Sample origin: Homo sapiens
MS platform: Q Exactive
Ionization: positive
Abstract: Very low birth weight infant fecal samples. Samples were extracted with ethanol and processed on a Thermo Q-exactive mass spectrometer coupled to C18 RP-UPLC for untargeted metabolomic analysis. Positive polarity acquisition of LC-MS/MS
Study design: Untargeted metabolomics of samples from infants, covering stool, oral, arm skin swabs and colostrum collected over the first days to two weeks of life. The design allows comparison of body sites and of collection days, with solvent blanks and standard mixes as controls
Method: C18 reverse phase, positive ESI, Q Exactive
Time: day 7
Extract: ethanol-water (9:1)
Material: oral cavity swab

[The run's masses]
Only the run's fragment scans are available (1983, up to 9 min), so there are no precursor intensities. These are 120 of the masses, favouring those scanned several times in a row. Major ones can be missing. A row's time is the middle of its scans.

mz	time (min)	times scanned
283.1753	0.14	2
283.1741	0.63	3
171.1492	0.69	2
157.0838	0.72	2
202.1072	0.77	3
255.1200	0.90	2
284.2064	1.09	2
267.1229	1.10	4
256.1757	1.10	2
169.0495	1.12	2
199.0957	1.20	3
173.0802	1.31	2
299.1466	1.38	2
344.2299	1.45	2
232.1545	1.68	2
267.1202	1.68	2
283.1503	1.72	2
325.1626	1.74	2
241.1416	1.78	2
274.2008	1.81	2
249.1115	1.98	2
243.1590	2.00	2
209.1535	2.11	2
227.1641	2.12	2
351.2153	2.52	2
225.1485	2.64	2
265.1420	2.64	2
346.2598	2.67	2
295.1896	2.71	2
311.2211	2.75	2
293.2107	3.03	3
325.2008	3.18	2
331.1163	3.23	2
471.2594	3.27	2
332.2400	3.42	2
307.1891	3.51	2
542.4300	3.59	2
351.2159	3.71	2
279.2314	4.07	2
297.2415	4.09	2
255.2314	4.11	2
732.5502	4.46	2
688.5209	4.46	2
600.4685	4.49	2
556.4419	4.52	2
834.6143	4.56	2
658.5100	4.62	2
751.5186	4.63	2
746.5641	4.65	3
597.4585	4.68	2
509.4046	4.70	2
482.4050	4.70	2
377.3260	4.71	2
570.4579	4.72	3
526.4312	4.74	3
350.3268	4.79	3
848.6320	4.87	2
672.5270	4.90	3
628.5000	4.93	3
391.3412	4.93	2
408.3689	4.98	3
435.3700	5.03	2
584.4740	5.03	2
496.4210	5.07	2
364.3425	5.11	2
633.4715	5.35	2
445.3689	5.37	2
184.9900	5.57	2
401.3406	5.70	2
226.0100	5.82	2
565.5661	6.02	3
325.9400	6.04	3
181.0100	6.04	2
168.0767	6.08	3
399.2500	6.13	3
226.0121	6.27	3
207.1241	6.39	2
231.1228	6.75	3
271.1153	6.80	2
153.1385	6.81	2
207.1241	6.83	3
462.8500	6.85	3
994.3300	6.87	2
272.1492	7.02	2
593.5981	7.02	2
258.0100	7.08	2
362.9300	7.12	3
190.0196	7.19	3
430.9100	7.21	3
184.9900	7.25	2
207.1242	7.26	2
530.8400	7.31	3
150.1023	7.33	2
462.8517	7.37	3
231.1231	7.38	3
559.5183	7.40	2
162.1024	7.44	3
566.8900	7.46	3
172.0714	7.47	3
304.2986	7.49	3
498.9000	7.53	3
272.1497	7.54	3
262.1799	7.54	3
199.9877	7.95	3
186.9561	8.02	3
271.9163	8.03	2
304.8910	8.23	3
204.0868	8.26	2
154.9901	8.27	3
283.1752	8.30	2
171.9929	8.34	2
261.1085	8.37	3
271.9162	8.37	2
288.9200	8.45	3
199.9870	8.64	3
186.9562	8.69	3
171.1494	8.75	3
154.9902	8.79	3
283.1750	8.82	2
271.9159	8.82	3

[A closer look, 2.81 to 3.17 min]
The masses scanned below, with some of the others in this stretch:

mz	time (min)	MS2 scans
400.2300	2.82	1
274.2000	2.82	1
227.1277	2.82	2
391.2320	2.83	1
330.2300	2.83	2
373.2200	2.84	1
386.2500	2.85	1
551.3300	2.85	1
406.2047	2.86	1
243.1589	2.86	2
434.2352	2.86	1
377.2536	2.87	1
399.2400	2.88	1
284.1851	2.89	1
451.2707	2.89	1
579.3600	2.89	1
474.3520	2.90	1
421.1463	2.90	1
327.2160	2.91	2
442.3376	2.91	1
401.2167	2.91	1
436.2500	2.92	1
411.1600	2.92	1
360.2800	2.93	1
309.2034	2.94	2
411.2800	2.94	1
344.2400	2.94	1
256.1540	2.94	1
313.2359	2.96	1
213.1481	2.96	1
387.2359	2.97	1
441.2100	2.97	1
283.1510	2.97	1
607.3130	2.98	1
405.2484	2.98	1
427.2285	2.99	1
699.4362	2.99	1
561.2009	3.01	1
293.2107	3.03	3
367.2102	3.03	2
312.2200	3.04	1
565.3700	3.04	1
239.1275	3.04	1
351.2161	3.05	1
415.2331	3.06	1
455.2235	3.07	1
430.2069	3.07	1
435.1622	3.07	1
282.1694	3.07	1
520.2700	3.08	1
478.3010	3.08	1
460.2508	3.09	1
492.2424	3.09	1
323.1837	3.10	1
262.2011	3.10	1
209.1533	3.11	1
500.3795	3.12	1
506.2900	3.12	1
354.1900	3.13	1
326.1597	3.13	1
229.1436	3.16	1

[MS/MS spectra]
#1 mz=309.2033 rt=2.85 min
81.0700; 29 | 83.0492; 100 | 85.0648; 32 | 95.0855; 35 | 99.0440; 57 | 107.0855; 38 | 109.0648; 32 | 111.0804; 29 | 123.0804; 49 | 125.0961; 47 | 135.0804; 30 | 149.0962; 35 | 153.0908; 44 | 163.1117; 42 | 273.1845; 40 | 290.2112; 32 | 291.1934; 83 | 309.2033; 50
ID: Formula candidates: C16H30NaO4+ 0.21. Neutral losses: H2O to 291.1934. Low-mass fragments fit 107.0855 C8H11+, 95.0855 C7H11+, 81.0700 C6H9+.

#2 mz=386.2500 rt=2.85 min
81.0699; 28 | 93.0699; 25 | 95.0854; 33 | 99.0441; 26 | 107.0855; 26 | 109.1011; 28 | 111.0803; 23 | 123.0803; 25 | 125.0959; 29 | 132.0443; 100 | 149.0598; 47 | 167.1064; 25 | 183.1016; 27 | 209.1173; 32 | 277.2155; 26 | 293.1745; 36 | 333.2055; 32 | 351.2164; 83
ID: Low-mass fragments fit 109.1011 C8H13+, 107.0855 C8H11+, 95.0854 C7H11+, 93.0699 C7H9+, 81.0699 C6H9+.

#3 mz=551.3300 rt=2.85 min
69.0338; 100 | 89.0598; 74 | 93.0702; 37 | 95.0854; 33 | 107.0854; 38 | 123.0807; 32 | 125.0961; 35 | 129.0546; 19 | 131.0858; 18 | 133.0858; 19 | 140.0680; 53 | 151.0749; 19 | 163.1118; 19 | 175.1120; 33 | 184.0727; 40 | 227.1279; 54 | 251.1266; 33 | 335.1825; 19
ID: Low-mass fragments fit 131.0858 C10H11+, 107.0854 C8H11+, 95.0854 C7H11+, 93.0702 C7H9+, 89.0598 C4H9O2+. Commonly read as 89.0598 (polyethylene glycol unit), though other structures fit.

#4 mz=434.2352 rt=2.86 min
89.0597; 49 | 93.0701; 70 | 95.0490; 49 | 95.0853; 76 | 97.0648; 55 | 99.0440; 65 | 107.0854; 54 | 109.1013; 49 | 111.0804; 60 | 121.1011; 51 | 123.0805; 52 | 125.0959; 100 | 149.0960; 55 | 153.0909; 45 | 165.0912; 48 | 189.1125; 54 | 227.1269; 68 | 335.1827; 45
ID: Ion formula probably C24H36NO4S+. This scan alone may not settle the call. Estimated probability 0.70.
Annotated peaks:
  m/z 335.1827 C23H27S+
  m/z 227.1269 C12H19O4+
  m/z 189.1125 C9H17O4+
  m/z 165.0912 C10H13O2+
  m/z 153.0909 C9H13O2+
  m/z 149.0960 C10H13O+
  m/z 125.0959 C8H13O+
  m/z 123.0805 C8H11O+
  m/z 121.1011 C9H13+
  m/z 111.0804 C7H11O+
  m/z 109.1013 C8H13+
  m/z 107.0854 C8H11+
  m/z 99.0440 C5H7O2+
  m/z 97.0648 C6H9O+
  m/z 95.0853 C7H11+
  m/z 95.0490 C6H7O+
  m/z 93.0701 C7H9+

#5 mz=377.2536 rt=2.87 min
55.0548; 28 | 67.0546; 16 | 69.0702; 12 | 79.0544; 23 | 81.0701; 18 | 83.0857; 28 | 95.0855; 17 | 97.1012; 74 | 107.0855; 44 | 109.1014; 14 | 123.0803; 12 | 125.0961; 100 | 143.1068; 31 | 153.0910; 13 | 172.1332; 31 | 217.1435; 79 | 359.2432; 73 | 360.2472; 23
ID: Ion formula probably C19H37O7+.
Annotated peaks:
  m/z 359.2432 C19H35O6+ loss of H2O
  m/z 217.1435 C11H21O4+
  m/z 153.0910 C9H13O2+
  m/z 143.1068 C8H15O2+
  m/z 125.0961 C8H13O+
  m/z 123.0803 C8H11O+
  m/z 109.1014 C8H13+
  m/z 107.0855 C8H11+
  m/z 97.1012 C7H13+
  m/z 95.0855 C7H11+
  m/z 83.0857 C6H11+
  m/z 81.0701 C6H9+
  m/z 79.0544 C6H7+
  m/z 69.0702 C5H9+
  m/z 67.0546 C5H7+
  m/z 55.0548 C4H7+

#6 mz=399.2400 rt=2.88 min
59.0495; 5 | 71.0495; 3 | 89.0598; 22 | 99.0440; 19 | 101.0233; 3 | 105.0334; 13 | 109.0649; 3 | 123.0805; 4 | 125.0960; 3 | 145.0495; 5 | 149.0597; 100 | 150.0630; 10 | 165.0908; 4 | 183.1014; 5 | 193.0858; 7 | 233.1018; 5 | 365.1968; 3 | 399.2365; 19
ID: Ion formula probably C21H35O7+. Estimated probability 0.57.
Annotated peaks:
  m/z 399.2365 C21H35O7+ precursor
  m/z 233.1018 C10H17O6+
  m/z 193.0858 C11H13O3+
  m/z 183.1014 C10H15O3+
  m/z 165.0908 C10H13O2+
  m/z 149.0597 C9H9O2+
  m/z 145.0495 C6H9O4+
  m/z 105.0334 C7H5O+
  m/z 99.0440 C5H7O2+
  m/z 89.0598 C4H9O2+
  m/z 59.0495 C3H7O+
Ranked candidates for C21H34O7 [M+H]+:
  CCCCOCCOCCOCCOCCOCCOC(=O)c1ccccc1: 46%
  something else: 54%

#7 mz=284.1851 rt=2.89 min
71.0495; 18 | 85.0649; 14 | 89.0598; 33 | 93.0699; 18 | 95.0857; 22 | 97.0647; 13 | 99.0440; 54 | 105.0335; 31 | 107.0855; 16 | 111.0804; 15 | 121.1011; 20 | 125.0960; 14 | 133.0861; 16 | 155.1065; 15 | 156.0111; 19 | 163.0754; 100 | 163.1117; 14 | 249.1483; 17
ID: Ion formula probably C15H26NO4+. Estimated probability 0.81.
Annotated peaks:
  m/z 249.1483 C15H21O3+ loss of H2O + NH3
  m/z 163.1117 C11H15O+
  m/z 155.1065 C9H15O2+
  m/z 125.0960 C8H13O+
  m/z 121.1011 C9H13+
  m/z 111.0804 C7H11O+
  m/z 107.0855 C8H11+
  m/z 105.0335 C7H5O+
  m/z 99.0440 C5H7O2+
  m/z 97.0647 C6H9O+
  m/z 95.0857 C7H11+
  m/z 93.0699 C7H9+
  m/z 85.0649 C5H9O+
  m/z 71.0495 C4H7O+

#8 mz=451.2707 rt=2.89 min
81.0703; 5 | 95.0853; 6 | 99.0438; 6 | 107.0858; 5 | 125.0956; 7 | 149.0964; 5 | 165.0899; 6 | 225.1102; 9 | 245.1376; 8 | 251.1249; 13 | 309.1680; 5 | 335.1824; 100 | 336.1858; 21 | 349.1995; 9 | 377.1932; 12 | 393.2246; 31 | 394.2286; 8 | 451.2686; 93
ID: Ion formula probably C25H39O7+. This scan alone may not settle the call.

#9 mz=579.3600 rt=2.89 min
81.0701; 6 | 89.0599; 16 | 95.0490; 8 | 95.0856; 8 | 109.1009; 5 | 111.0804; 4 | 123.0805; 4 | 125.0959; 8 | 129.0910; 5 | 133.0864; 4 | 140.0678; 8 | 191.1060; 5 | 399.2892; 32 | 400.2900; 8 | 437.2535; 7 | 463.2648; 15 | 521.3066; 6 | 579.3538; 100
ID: Low-mass fragments fit 133.0864 C6H13O3+, 109.1009 C8H13+, 95.0856 C7H11+, 89.0599 C4H9O2+, 81.0701 C6H9+. Commonly read as 89.0599 (polyethylene glycol unit), though other structures fit.

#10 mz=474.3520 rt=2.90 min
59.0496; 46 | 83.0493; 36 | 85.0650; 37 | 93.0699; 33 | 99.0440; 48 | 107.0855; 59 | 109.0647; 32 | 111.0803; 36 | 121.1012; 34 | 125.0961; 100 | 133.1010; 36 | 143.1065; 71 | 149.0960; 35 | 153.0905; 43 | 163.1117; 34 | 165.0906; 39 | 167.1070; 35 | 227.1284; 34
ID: Low-mass fragments fit 133.1010 C10H13+, 121.1012 C9H13+, 107.0855 C8H11+, 93.0699 C7H9+, 59.0496 C3H7O+.

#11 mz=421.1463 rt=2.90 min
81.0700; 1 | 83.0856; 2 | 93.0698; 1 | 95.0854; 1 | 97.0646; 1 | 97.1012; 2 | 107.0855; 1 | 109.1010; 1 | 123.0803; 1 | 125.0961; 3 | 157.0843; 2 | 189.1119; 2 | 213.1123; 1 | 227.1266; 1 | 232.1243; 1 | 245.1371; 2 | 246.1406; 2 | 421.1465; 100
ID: Ion formula probably C19H26NaO9+. This ion alone may not settle the call. Estimated probability 0.52.
Annotated peaks:
  m/z 421.1465 C19H26NaO9+ precursor
  m/z 232.1243 C18H16+•
  m/z 213.1123 C11H17O4+
  m/z 189.1119 C9H17O4+
  m/z 157.0843 C6H14NaO3+
  m/z 125.0961 C8H13O+
  m/z 123.0803 C8H11O+
  m/z 109.1010 C8H13+
  m/z 107.0855 C8H11+
  m/z 97.1012 C7H13+
  m/z 97.0646 C6H9O+
  m/z 95.0854 C7H11+
  m/z 93.0698 C7H9+
  m/z 83.0856 C6H11+
  m/z 81.0700 C6H9+

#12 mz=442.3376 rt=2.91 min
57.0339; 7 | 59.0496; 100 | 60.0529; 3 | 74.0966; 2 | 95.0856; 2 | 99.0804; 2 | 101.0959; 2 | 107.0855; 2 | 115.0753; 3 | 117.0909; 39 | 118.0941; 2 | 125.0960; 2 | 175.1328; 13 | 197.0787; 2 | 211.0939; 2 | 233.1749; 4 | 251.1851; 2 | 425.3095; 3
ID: Likely PPG (7), CC(O)COC(C)COC(C)COC(C)COC(C)COC(C)COC(C)CO (C21H44O8, [M+NH4]+). Estimated probability 0.85.
Annotated peaks:
  m/z 233.1749 C12H25O4+
  m/z 175.1328 C9H19O3+
  m/z 117.0909 C6H13O2+
  m/z 59.0496 C3H7O+
  m/z 57.0339 C3H5O+
Ranked candidates for C21H44O8 [M+NH4]+:
  PPG (7), CC(O)COC(C)COC(C)COC(C)COC(C)COC(C)COC(C)CO: 85%
  CC(O)COCC(C)OCC(C)OCC(C)OCC(C)OCC(C)OCC(C)O: 3%
  something else: 12%

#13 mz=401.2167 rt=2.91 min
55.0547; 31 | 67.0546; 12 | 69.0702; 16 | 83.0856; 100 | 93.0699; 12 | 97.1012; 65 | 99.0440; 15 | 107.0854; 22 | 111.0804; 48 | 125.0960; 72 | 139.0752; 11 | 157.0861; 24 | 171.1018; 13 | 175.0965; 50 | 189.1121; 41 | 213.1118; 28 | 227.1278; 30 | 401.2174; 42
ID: Ion formula probably C20H33O8+. Estimated probability 0.70.
Annotated peaks:
  m/z 401.2174 C20H33O8+ precursor
  m/z 227.1278 C12H19O4+
  m/z 213.1118 C11H17O4+
  m/z 189.1121 C9H17O4+
  m/z 175.0965 C8H15O4+
  m/z 171.1018 C9H15O3+
  m/z 157.0861 C8H13O3+
  m/z 139.0752 C8H11O2+
  m/z 125.0960 C8H13O+
  m/z 111.0804 C7H11O+
  m/z 107.0854 C8H11+
  m/z 99.0440 C5H7O2+
  m/z 97.1012 C7H13+
  m/z 93.0699 C7H9+
  m/z 83.0856 C6H11+
  m/z 69.0702 C5H9+
  m/z 67.0546 C5H7+
  m/z 55.0547 C4H7+

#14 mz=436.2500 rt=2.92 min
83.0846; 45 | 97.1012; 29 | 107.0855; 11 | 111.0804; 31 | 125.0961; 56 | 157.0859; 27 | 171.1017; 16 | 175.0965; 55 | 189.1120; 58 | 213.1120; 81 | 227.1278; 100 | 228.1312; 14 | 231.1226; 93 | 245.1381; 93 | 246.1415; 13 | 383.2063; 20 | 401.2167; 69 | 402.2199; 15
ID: Ion formula probably C20H38NO9+.
Annotated peaks:
  m/z 401.2167 C20H33O8+ loss of H2O + NH3
  m/z 383.2063 C20H31O7+ loss of 2 H2O + NH3
  m/z 245.1381 C12H21O5+
  m/z 231.1226 C11H19O5+
  m/z 227.1278 C12H19O4+
  m/z 213.1120 C11H17O4+
  m/z 189.1120 C9H17O4+
  m/z 175.0965 C8H15O4+
  m/z 171.1017 C9H15O3+
  m/z 157.0859 C8H13O3+
  m/z 125.0961 C8H13O+
  m/z 111.0804 C7H11O+
  m/z 107.0855 C8H11+
  m/z 97.1012 C7H13+
  m/z 83.0846 C6H11+

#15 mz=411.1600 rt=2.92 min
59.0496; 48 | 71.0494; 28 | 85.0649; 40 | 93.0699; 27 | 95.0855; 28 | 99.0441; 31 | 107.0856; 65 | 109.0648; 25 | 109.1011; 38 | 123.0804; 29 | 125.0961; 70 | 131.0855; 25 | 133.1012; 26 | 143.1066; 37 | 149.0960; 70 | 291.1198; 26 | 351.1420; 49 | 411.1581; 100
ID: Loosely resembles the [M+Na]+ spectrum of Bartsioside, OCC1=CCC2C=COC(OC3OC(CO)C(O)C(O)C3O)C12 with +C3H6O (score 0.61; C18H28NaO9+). Formula candidates: C15H27N2O11+ 0.25. Low-mass fragments fit 133.1012 C10H13+, 131.0855 C10H11+, 109.1011 C8H13+, 107.0856 C8H11+, 95.0855 C7H11+, 93.0699 C7H9+, 71.0494 C4H7O+, 59.0496 C3H7O+.

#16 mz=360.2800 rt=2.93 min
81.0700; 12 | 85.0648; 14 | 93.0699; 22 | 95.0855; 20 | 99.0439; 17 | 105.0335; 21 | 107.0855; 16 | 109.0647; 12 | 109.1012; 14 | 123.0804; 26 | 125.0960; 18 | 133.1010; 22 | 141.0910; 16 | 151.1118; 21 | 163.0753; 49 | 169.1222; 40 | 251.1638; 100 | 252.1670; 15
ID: Low-mass fragments fit 133.1010 C10H13+, 109.1012 C8H13+, 107.0855 C8H11+, 95.0855 C7H11+, 93.0699 C7H9+, 81.0700 C6H9+.

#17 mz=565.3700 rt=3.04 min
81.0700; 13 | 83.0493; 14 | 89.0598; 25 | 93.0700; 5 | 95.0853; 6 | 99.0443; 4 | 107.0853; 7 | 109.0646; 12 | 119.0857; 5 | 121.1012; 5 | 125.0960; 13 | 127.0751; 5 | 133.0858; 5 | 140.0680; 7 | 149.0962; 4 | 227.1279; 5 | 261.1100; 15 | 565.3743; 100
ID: Formula candidates: C30H54NaO8+ 0.15. Low-mass fragments fit 121.1012 C9H13+, 119.0857 C9H11+, 107.0853 C8H11+, 95.0853 C7H11+, 93.0700 C7H9+, 89.0598 C4H9O2+, 81.0700 C6H9+. Commonly read as 89.0598 (polyethylene glycol unit), though other structures fit.

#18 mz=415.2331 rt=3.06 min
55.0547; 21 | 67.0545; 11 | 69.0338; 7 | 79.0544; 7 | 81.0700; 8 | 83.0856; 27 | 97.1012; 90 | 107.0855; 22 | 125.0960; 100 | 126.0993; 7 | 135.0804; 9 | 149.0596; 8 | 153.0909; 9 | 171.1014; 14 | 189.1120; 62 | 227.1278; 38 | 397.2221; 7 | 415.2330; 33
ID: Composition C21H35O8+; not identified further. Estimated probability 0.94.
Annotated peaks:
  m/z 415.2330 C21H35O8+ precursor
  m/z 397.2221 C21H33O7+ loss of H2O
  m/z 227.1278 C12H19O4+
  m/z 189.1120 C9H17O4+
  m/z 171.1014 C9H15O3+
  m/z 153.0909 C9H13O2+
  m/z 149.0596 C9H9O2+
  m/z 135.0804 C9H11O+
  m/z 125.0960 C8H13O+
  m/z 107.0855 C8H11+
  m/z 97.1012 C7H13+
  m/z 83.0856 C6H11+
  m/z 81.0700 C6H9+
  m/z 79.0544 C6H7+
  m/z 69.0338 C4H5O+
  m/z 67.0545 C5H7+
  m/z 55.0547 C4H7+

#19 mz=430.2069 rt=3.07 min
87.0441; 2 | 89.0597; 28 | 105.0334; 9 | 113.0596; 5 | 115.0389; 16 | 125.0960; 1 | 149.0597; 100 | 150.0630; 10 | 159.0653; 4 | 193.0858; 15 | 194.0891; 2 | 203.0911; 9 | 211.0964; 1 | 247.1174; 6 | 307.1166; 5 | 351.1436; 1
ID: Likely formula C20H28O9 ([M+NH4]+, ion C20H32NO9+). Estimated probability 0.96. Likely class: Benzene and substituted derivatives.
Annotated peaks:
  m/z 247.1174 C11H19O6+
  m/z 203.0911 C9H15O5+
  m/z 193.0858 C11H13O3+
  m/z 149.0597 C9H9O2+
  m/z 115.0389 C5H7O3+
  m/z 113.0596 C6H9O2+
  m/z 105.0334 C7H5O+
  m/z 89.0597 C4H9O2+
Ranked candidates for C20H28O9 [M+NH4]+:
  O=C(CCCC(=O)OCCOCCOC(=O)c1ccccc1)OCCOCCO (in silico): 12%
  something else: 88%

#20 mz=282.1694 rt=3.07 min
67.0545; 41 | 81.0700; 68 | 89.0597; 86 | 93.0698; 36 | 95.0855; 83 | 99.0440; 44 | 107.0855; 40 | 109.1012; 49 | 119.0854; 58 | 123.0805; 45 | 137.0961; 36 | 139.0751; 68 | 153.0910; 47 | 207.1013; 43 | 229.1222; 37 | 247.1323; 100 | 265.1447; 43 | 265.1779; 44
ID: Likely formula C15H20O4 ([M+NH4]+, ion C15H24NO4+). Estimated probability 0.99.
Annotated peaks:
  m/z 265.1447 C15H21O4+ loss of NH3
  m/z 247.1323 C15H19O3+ loss of H2O + NH3
  m/z 229.1222 C15H17O2+ loss of 2 H2O + NH3
  m/z 207.1013 C12H15O3+ loss of C3H9NO
  m/z 153.0910 C9H13O2+
  m/z 139.0751 C8H11O2+
  m/z 137.0961 C9H13O+
  m/z 123.0805 C8H11O+
  m/z 119.0854 C9H11+
  m/z 109.1012 C8H13+
  m/z 107.0855 C8H11+
  m/z 99.0440 C5H7O2+
  m/z 95.0855 C7H11+
  m/z 93.0698 C7H9+
  m/z 81.0700 C6H9+
  m/z 67.0545 C5H7+

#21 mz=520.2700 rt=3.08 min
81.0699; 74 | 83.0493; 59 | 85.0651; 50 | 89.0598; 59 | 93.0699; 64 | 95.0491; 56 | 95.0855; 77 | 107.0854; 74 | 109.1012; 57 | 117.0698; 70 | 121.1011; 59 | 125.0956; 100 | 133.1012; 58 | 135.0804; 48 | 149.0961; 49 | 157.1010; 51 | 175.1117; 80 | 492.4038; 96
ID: Low-mass fragments fit 157.1010 C12H13+, 133.1012 C10H13+, 121.1011 C9H13+, 117.0698 C9H9+, 109.1012 C8H13+, 107.0854 C8H11+, 95.0855 C7H11+, 93.0699 C7H9+, 89.0598 C4H9O2+, 85.0651 C5H9O+, 81.0699 C6H9+. Commonly read as 89.0598 (polyethylene glycol unit), though other structures fit.

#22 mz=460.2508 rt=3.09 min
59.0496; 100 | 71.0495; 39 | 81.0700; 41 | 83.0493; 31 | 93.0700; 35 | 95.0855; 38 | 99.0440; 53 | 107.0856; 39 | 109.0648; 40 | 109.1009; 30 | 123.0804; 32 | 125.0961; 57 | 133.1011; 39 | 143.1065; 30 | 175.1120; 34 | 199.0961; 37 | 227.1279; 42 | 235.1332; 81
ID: Ion formula probably C22H38NO9+. Estimated probability 0.78.
Annotated peaks:
  m/z 235.1332 C14H19O3+
  m/z 227.1279 C12H19O4+
  m/z 199.0961 C10H15O4+
  m/z 175.1120 C12H15O+
  m/z 143.1065 C8H15O2+
  m/z 133.1011 C10H13+
  m/z 125.0961 C8H13O+
  m/z 123.0804 C8H11O+
  m/z 109.1009 C8H13+
  m/z 109.0648 C7H9O+
  m/z 107.0856 C8H11+
  m/z 99.0440 C5H7O2+
  m/z 95.0855 C7H11+
  m/z 93.0700 C7H9+
  m/z 83.0493 C5H7O+
  m/z 81.0700 C6H9+
  m/z 71.0495 C4H7O+
  m/z 59.0496 C3H7O+

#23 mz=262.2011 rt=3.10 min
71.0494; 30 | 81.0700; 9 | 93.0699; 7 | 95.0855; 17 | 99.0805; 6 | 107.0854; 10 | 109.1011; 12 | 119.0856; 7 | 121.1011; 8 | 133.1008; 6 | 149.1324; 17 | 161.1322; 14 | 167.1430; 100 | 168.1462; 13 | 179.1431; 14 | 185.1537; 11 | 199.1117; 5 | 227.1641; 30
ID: Likely formula C13H24O4 ([M+NH4]+, ion C13H28NO4+). Estimated probability 0.92.
Annotated peaks:
  m/z 227.1641 C13H23O3+ loss of H2O + NH3
  m/z 185.1537 C11H21O2+ loss of C2H7NO2
  m/z 179.1431 C12H19O+
  m/z 167.1430 C11H19O+
  m/z 161.1322 C12H17+
  m/z 149.1324 C11H17+
  m/z 133.1008 C10H13+
  m/z 121.1011 C9H13+
  m/z 119.0856 C9H11+
  m/z 109.1011 C8H13+
  m/z 107.0854 C8H11+
  m/z 99.0805 C6H11O+
  m/z 95.0855 C7H11+
  m/z 93.0699 C7H9+
  m/z 81.0700 C6H9+
  m/z 71.0494 C4H7O+

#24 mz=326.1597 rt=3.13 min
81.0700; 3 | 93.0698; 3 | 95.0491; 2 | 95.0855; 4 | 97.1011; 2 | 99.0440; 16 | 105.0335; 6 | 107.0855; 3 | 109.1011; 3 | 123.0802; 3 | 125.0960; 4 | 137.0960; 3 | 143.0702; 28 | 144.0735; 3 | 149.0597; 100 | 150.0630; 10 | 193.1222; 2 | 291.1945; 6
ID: Likely formula C16H20O6 ([M+NH4]+, ion C16H24NO6+). Estimated probability 0.95. Likely class: Benzene and substituted derivatives.
Annotated peaks:
  m/z 149.0597 C9H9O2+
  m/z 143.0702 C7H11O3+
  m/z 105.0335 C7H5O+
  m/z 99.0440 C5H7O2+
Ranked candidates for C16H20O6 [M+NH4]+:
  CC(=O)CCC(=O)OCCOCCOC(=O)c1ccccc1 (in silico): 20%
  something else: 80%

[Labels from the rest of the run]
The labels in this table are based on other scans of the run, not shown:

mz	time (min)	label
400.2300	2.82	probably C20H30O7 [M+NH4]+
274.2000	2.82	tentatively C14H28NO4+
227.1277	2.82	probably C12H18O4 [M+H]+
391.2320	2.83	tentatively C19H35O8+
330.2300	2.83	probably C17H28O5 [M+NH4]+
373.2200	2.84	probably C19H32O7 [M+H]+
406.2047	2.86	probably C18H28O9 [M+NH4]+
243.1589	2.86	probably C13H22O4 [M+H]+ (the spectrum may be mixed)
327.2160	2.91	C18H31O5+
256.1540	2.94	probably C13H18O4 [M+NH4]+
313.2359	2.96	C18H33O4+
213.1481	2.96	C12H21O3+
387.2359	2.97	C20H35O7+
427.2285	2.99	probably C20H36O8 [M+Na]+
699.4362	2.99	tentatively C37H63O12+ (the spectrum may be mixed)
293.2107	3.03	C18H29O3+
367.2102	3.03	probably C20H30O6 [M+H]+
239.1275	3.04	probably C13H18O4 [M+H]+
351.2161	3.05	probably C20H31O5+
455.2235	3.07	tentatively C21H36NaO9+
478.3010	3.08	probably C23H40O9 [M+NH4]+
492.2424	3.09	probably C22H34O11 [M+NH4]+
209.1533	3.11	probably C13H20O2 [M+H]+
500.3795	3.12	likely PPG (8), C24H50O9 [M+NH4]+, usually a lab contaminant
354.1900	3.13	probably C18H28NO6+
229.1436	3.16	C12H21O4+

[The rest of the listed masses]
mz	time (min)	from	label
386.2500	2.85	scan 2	unlabelled
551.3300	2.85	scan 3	unlabelled
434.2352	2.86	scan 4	tentatively C24H36NO4S+
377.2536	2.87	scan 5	tentatively C19H37O7+
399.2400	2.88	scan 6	tentatively C21H35O7+
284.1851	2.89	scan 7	tentatively C15H26NO4+
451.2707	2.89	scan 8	tentatively C25H39O7+
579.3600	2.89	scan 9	unlabelled
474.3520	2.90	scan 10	unlabelled
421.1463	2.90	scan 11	tentatively C19H26NaO9+
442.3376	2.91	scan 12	likely PPG (7), C21H44O8 [M+NH4]+, usually a lab contaminant
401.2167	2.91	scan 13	tentatively C20H33O8+
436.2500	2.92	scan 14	tentatively C20H38NO9+
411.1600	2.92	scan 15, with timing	probably [M+Na]+ of the molecule that gives 406.2047 (C18H28O9)
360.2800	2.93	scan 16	unlabelled
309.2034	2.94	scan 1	unlabelled
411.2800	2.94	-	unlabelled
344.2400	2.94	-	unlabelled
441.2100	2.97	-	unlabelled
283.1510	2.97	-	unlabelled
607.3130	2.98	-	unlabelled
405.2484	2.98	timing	probably [M+H]+ of the molecule that gives 427.2285 (C20H36O8)
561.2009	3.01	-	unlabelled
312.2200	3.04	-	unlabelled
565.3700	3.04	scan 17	unlabelled
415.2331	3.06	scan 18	C21H35O8+
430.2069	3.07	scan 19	probably C20H28O9 [M+NH4]+
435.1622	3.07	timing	probably [M+Na]+ of the molecule that gives 430.2069 (C20H28O9)
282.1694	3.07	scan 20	probably C15H20O4 [M+NH4]+
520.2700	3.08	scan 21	unlabelled
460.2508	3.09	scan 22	tentatively C22H38NO9+
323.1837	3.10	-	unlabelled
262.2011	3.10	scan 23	probably C13H24O4 [M+NH4]+
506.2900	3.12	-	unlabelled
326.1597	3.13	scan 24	probably C16H20O6 [M+NH4]+

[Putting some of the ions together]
- At 2.86 min, 2 masses probably come from one molecule, C18H28O9: 406.2047 [M+NH4]+ and 411.1600 [M+Na]+.
- At 2.99 min, 2 masses probably come from one molecule, C20H36O8: 427.2285 [M+Na]+ and 405.2484 [M+H]+.
- At 3.07 min, 2 masses probably come from one molecule, C20H28O9: 430.2069 [M+NH4]+ and 435.1622 [M+Na]+.